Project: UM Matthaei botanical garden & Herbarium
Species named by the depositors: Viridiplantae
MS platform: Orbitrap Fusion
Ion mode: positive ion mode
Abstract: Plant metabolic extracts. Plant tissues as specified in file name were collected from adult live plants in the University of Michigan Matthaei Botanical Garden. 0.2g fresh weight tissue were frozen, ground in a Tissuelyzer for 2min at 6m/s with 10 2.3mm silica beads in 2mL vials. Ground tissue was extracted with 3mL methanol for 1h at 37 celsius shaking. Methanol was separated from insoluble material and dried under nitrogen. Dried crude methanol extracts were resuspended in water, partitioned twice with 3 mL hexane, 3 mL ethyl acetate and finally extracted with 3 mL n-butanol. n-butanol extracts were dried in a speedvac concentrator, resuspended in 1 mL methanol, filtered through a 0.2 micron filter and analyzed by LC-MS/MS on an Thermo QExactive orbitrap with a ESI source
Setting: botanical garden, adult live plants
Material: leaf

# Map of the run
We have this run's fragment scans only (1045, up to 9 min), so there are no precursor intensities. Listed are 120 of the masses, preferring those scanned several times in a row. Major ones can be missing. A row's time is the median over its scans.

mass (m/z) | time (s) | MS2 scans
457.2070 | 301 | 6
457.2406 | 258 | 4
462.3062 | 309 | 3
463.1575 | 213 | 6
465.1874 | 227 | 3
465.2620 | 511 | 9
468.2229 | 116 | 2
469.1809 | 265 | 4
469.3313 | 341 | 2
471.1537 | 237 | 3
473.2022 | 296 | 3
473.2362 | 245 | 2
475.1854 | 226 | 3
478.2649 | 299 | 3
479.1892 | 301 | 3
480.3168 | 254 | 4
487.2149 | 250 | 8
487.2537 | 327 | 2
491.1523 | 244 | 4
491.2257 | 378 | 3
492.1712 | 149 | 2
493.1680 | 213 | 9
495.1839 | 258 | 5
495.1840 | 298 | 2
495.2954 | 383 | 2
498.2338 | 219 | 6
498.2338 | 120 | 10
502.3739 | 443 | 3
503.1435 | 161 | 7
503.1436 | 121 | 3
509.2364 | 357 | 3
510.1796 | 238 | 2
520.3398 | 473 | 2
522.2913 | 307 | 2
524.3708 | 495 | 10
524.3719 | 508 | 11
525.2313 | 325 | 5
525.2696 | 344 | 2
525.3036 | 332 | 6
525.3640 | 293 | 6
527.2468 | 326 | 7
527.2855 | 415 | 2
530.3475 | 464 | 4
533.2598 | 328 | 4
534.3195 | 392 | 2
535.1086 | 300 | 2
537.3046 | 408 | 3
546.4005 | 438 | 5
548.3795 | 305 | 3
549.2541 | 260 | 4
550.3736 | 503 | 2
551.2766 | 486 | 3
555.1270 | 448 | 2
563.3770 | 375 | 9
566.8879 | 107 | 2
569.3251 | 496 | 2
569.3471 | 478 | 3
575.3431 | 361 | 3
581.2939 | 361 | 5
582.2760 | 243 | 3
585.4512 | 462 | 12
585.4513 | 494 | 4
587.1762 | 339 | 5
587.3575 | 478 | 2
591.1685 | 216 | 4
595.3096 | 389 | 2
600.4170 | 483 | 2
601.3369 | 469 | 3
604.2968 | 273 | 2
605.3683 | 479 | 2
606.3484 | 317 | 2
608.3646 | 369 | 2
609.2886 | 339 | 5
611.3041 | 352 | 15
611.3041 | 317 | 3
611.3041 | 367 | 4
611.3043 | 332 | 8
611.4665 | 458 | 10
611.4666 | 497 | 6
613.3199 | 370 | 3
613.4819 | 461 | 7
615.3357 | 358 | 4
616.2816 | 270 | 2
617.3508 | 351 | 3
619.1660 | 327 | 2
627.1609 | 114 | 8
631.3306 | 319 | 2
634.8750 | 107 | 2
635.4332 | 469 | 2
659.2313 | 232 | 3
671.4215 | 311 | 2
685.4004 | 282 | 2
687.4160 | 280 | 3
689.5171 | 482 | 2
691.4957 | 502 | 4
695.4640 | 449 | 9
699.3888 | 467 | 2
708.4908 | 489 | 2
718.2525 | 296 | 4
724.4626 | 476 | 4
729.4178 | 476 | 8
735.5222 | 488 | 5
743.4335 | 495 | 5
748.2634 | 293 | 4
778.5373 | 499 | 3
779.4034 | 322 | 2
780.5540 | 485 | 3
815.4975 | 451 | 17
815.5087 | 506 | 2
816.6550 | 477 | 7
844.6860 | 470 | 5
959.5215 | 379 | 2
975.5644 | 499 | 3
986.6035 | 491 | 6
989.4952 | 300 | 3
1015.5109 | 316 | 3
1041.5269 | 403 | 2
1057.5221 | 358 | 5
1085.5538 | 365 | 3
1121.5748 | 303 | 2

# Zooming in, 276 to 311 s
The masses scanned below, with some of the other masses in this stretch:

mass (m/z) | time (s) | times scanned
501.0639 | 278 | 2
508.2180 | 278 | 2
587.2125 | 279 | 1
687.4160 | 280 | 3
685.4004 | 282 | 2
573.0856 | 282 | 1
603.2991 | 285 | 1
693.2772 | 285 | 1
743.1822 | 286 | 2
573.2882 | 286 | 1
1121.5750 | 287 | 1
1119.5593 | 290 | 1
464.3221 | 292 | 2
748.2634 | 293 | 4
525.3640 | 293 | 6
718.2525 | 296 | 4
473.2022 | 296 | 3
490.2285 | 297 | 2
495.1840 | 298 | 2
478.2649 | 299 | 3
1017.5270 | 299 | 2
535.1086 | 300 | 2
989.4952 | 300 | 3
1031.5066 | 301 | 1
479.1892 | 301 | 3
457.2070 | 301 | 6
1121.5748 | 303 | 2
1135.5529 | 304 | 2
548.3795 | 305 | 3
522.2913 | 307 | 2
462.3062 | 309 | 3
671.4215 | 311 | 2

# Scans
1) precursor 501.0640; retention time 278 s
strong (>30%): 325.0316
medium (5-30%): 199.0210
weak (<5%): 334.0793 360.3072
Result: The ion is C21H18NaO13+. Confidence 0.99.
Annotated peaks:
  325.0316 C15H10NaO7+

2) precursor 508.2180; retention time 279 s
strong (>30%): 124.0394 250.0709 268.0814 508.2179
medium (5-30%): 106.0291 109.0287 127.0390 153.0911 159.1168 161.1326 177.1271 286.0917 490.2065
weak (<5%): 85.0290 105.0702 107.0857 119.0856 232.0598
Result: The ion is C25H34NO10+. Confidence 0.95.
Annotated peaks:
  85.0290 C4H5O2+
  105.0702 C8H9+
  106.0291 C6H4NO+
  109.0287 C6H5O2+
  119.0856 C9H11+
  124.0394 C6H6NO2+
  127.0390 C6H7O3+
  153.0911 C9H13O2+
  159.1168 C12H15+
  161.1326 C12H17+
  250.0709 C12H12NO5+
  268.0814 C12H14NO6+
  508.2179 C25H34NO10+ precursor

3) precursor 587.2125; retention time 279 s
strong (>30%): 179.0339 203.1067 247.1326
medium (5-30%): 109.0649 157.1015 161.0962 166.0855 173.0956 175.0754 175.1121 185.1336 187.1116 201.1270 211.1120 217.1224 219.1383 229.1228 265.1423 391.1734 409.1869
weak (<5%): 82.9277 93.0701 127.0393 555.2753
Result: Best ion formula, uncertain: C30H35O12+.

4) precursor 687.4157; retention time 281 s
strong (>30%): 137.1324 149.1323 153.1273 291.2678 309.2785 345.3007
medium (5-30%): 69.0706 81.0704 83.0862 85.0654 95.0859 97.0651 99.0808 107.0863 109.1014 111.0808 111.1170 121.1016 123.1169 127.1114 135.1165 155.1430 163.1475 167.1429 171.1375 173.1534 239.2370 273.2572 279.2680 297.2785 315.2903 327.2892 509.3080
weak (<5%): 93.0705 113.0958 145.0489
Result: Likely formula C32H62O15 ([M+H]+, ion C32H63O15+). Confidence 0.79.
Annotated peaks:
  69.0706 C5H9+
  81.0704 C6H9+
  83.0862 C6H11+
  85.0654 C5H9O+
  93.0705 C7H9+
  95.0859 C7H11+
  97.0651 C6H9O+
  99.0808 C6H11O+
  107.0863 C8H11+
  109.1014 C8H13+
  111.0808 C7H11O+
  111.1170 C8H15+
  113.0958 C7H13O+
  121.1016 C9H13+
  123.1169 C9H15+
  127.1114 C8H15O+
  135.1165 C10H15+
  137.1324 C10H17+
  149.1323 C11H17+
  153.1273 C10H17O+
  155.1430 C10H19O+
  167.1429 C11H19O+
  173.1534 C10H21O2+
  239.2370 C16H31O+
  279.2680 C19H35O+
  297.2785 C19H37O2+
  315.2903 C19H39O3+
  327.2892 C20H39O3+
  345.3007 C20H41O4+

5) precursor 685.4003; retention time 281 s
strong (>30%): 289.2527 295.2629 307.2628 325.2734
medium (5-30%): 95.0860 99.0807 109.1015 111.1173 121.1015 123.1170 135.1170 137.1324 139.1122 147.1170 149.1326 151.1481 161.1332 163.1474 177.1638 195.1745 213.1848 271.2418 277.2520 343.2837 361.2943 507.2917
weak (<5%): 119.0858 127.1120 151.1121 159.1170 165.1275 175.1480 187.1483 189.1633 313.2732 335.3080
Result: Likely formula C32H60O15 ([M+H]+, ion C32H61O15+). Confidence 0.73.
Annotated peaks:
  95.0860 C7H11+
  99.0807 C6H11O+
  109.1015 C8H13+
  111.1173 C8H15+
  119.0858 C9H11+
  121.1015 C9H13+
  123.1170 C9H15+
  127.1120 C8H15O+
  135.1170 C10H15+
  137.1324 C10H17+
  139.1122 C9H15O+
  147.1170 C11H15+
  149.1326 C11H17+
  151.1481 C11H19+
  159.1170 C12H15+
  161.1332 C12H17+
  165.1275 C11H17O+
  175.1480 C13H19+
  177.1638 C13H21+
  187.1483 C14H19+
  195.1745 C13H23O+
  213.1848 C13H25O2+
  271.2418 C20H31+
  289.2527 C20H33O+
  295.2629 C19H35O2+
  325.2734 C20H37O3+

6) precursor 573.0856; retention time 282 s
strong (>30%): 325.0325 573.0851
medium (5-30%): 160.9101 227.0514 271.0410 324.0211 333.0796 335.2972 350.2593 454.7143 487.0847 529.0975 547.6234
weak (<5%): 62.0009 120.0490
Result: [M+Na]+ of C24H22O15; a weak lead is Quercetin 3-O-malonylglucoside, O=C(O)CC(=O)OCC1OC(Oc2c(-c3ccc(O)c(O)c3)oc3cc(O)cc(O)c3c2=O)C(O)C(O)C1O or something close to it. Confidence 0.53. Class: Flavonoids.
Annotated peaks:
  325.0325 C15H10NaO7+
  487.0847 C21H20NaO12+ loss of C3H2O3
  529.0975 C23H22NaO13+ loss of CO2
  573.0851 C24H22NaO15+ precursor

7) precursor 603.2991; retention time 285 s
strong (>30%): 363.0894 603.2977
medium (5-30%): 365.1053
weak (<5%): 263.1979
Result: The ion is C27H48NaO13+. This scan alone may not settle the call.

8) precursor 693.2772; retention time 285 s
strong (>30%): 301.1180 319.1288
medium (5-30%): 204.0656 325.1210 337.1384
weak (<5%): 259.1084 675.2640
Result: Likely formula C35H40N4O11 ([M+H]+, ion C35H41N4O11+). Confidence 0.74. Class: Tetrapyrroles and derivatives.
Annotated peaks:
  204.0656 C11H10NO3+
  259.1084 C14H15N2O3+
  301.1180 C16H17N2O4+
  319.1288 C16H19N2O5+
  325.1210 C18H17N2O4+
Candidates for C35H40N4O11 [M+H]+, with the chance of each:
  COC(=O)C1C(=O)c2c([nH]c(Cc3[nH]c(C=O)c(C)c3CCO)c2C)C1c1[nH]c(C=C2NC(=O)C(C(O)CO)=C2CO)c(C)c1CCC(=O)O (in silico): 0.11
  other: 0.89

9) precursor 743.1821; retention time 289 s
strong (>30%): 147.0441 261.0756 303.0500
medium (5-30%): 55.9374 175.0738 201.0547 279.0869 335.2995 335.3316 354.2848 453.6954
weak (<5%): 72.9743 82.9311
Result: Likely formula C35H34O18 ([M+H]+, ion C35H35O18+). Confidence 0.95. Class: Flavonoids.
Annotated peaks:
  147.0441 C9H7O2+
  201.0547 C12H9O3+
  261.0756 C14H13O5+
  279.0869 C14H15O6+
  303.0500 C15H11O7+
Candidates for C35H34O18 [M+H]+, with the chance of each:
  O=C(C=Cc1ccc(O)cc1)OC1C(OCC2OC(Oc3c(-c4ccc(O)c(O)c4)oc4cc(O)cc(O)c4c3=O)C(O)C(O)C2O)OCC(O)C1O (in silico): 0.05
  O=C(C=Cc1ccc(O)cc1)OC1C(OC2C(Oc3c(-c4ccc(O)c(O)c4)oc4cc(O)cc(O)c4c3=O)OC(CO)C(O)C2O)OCC(O)C1O (in silico): 0.05
  other: 0.90

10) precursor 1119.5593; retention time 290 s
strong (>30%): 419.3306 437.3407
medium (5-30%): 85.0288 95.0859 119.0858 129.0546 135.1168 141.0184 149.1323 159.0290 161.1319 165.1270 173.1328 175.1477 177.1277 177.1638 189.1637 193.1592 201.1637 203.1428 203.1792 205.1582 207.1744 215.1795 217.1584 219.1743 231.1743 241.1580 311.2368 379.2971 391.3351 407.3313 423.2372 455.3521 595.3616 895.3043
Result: The ion is C54H87O24+. Confidence 0.99. Class: Prenol lipids.
Annotated peaks:
  85.0288 C4H5O2+
  95.0859 C7H11+
  119.0858 C9H11+
  129.0546 C6H9O3+
  135.1168 C10H15+
  141.0184 C6H5O4+
  149.1323 C11H17+
  159.0290 C6H7O5+
  173.1328 C13H17+
  177.1277 C12H17O+
  177.1638 C13H21+
  189.1637 C14H21+
  193.1592 C13H21O+
  201.1637 C15H21+
  207.1744 C14H23O+
  215.1795 C16H23+
  219.1743 C15H23O+
  231.1743 C16H23O+
  311.2368 C22H31O+
  407.3313 C29H43O+
  419.3306 C30H43O+
  455.3521 C30H47O3+

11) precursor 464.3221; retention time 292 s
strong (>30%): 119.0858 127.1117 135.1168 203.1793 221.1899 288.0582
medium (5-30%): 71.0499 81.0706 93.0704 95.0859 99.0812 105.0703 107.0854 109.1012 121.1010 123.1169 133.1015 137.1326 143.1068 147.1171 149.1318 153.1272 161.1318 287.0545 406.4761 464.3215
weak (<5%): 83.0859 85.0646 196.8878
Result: Likely formula C23H42O8 ([M+NH4]+, ion C23H46NO8+). Confidence 0.97.
Annotated peaks:
  71.0499 C4H7O+
  81.0706 C6H9+
  93.0704 C7H9+
  95.0859 C7H11+
  99.0812 C6H11O+
  105.0703 C8H9+
  107.0854 C8H11+
  109.1012 C8H13+
  119.0858 C9H11+
  121.1010 C9H13+
  123.1169 C9H15+
  127.1117 C8H15O+
  133.1015 C10H13+
  135.1168 C10H15+
  137.1326 C10H17+
  143.1068 C8H15O2+
  147.1171 C11H15+
  153.1272 C10H17O+
  203.1793 C15H23+
  221.1899 C15H25O+
  464.3215 C23H46NO8+ precursor

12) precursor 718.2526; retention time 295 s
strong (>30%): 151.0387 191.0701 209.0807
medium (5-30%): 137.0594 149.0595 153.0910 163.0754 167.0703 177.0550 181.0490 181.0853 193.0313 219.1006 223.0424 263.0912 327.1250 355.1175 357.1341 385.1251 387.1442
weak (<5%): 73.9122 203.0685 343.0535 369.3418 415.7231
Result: The ion is C29H45NNaO18+. This ion alone may not settle the call. Confidence 0.90.
Annotated peaks:
  137.0594 C8H9O2+
  149.0595 C9H9O2+
  151.0387 C8H7O3+
  153.0910 C9H13O2+
  163.0754 C10H11O2+
  167.0703 C9H11O3+
  177.0550 C10H9O3+
  181.0853 C8H14NaO3+
  191.0701 C11H11O3+
  203.0685 C10H12NaO3+
  209.0807 C11H13O4+
  219.1006 C11H16NaO3+
  327.1250 C19H19O5+
  385.1251 C28H17O2+

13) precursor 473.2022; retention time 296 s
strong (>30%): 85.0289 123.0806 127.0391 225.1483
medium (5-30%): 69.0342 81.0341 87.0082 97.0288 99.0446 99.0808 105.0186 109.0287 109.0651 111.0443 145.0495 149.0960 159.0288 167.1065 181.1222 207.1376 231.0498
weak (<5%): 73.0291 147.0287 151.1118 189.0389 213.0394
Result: The ion is C22H33O11+. Confidence 0.99.
Annotated peaks:
  69.0342 C4H5O+
  81.0341 C5H5O+
  85.0289 C4H5O2+
  87.0082 C3H3O3+
  97.0288 C5H5O2+
  99.0446 C5H7O2+
  99.0808 C6H11O+
  105.0186 C3H5O4+
  109.0287 C6H5O2+
  109.0651 C7H9O+
  111.0443 C6H7O2+
  123.0806 C8H11O+
  127.0391 C6H7O3+
  145.0495 C6H9O4+
  147.0287 C5H7O5+
  149.0960 C10H13O+
  159.0288 C6H7O5+
  167.1065 C10H15O2+
  181.1222 C11H17O2+
  225.1483 C13H21O3+
  231.0498 C9H11O7+

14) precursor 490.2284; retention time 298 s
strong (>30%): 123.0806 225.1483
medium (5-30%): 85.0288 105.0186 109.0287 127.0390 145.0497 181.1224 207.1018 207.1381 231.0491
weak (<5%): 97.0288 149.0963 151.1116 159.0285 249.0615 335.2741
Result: Likely formula C22H32O11 ([M+NH4]+, ion C22H36NO11+). Confidence 0.98.
Annotated peaks:
  85.0288 C4H5O2+
  97.0288 C5H5O2+
  105.0186 C3H5O4+
  109.0287 C6H5O2+
  123.0806 C8H11O+
  127.0390 C6H7O3+
  145.0497 C6H9O4+
  181.1224 C11H17O2+
  207.1018 C12H15O3+
  207.1381 C13H19O2+

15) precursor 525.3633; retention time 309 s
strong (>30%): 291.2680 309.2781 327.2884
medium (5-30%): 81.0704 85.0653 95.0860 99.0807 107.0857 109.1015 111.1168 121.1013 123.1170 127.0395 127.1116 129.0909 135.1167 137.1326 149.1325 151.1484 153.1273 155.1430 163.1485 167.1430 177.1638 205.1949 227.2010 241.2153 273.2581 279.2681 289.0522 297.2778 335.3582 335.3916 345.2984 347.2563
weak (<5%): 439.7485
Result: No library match. Formula: undetermined. Small ions: 163.1485 C12H19+, 151.1484 C11H19+, 149.1325 C11H17+, 137.1326 C10H17+, 135.1167 C10H15+, 127.0395 C6H7O3+, 123.1170 C9H15+, 121.1013 C9H13+, 111.1168 C8H15+, 109.1015 C8H13+, 107.0857 C8H11+, 95.0860 C7H11+, 85.0653 C5H9O+, 81.0704 C6H9+.

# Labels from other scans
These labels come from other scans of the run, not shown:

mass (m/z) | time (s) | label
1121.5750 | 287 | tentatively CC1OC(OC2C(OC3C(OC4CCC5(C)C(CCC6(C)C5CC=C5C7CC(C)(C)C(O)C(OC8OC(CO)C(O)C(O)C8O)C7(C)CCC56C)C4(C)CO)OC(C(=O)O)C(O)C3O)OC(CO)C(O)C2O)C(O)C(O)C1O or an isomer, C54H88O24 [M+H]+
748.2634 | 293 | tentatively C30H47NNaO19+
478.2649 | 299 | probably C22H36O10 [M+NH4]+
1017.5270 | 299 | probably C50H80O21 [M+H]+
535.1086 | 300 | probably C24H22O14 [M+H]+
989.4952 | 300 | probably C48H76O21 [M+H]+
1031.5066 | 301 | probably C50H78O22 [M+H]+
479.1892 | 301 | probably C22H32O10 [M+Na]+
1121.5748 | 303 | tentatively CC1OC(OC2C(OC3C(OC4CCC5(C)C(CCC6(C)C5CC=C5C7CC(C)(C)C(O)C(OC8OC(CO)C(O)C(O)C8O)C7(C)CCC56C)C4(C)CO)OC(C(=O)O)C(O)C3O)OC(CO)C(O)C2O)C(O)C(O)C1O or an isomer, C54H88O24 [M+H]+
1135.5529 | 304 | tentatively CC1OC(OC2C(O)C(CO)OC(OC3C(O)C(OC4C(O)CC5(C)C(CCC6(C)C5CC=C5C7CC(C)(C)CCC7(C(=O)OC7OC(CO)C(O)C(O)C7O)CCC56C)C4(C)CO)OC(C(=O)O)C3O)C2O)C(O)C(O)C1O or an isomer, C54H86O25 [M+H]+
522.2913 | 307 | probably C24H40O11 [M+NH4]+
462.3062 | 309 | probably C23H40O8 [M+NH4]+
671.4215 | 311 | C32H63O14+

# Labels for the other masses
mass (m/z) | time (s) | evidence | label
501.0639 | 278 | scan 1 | C21H18NaO13+
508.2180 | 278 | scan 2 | C25H34NO10+
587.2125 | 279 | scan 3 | tentatively C30H35O12+
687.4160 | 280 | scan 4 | probably C32H62O15 [M+H]+
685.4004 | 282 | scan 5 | probably C32H60O15 [M+H]+
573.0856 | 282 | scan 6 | tentatively Quercetin 3-O-malonylglucoside or an isomer, C24H22O15 [M+Na]+
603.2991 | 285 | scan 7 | probably C27H48NaO13+
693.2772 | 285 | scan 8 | probably C35H40N4O11 [M+H]+
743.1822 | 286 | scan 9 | probably C35H34O18 [M+H]+
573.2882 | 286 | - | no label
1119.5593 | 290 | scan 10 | C54H87O24+
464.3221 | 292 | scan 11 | probably C23H42O8 [M+NH4]+
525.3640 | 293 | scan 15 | no label
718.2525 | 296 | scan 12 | probably C29H45NNaO18+
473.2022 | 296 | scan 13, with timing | probably [M+H]+ of the molecule that gives 490.2285 (C22H32O11)
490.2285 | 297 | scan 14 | probably C22H32O11 [M+NH4]+
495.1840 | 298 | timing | probably [M+Na]+ of the molecule that gives 490.2285 (C22H32O11)
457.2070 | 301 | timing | probably [M+H]+ of the molecule that gives 479.1892 (C22H32O10)
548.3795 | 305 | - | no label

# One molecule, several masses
- At 297 s, 3 masses probably come from one molecule, C22H32O11: 490.2285 [M+NH4]+, 473.2022 [M+H]+ and 495.1840 [M+Na]+.
- At 301 s, 2 masses probably come from one molecule, C22H32O10: 479.1892 [M+Na]+ and 457.2070 [M+H]+.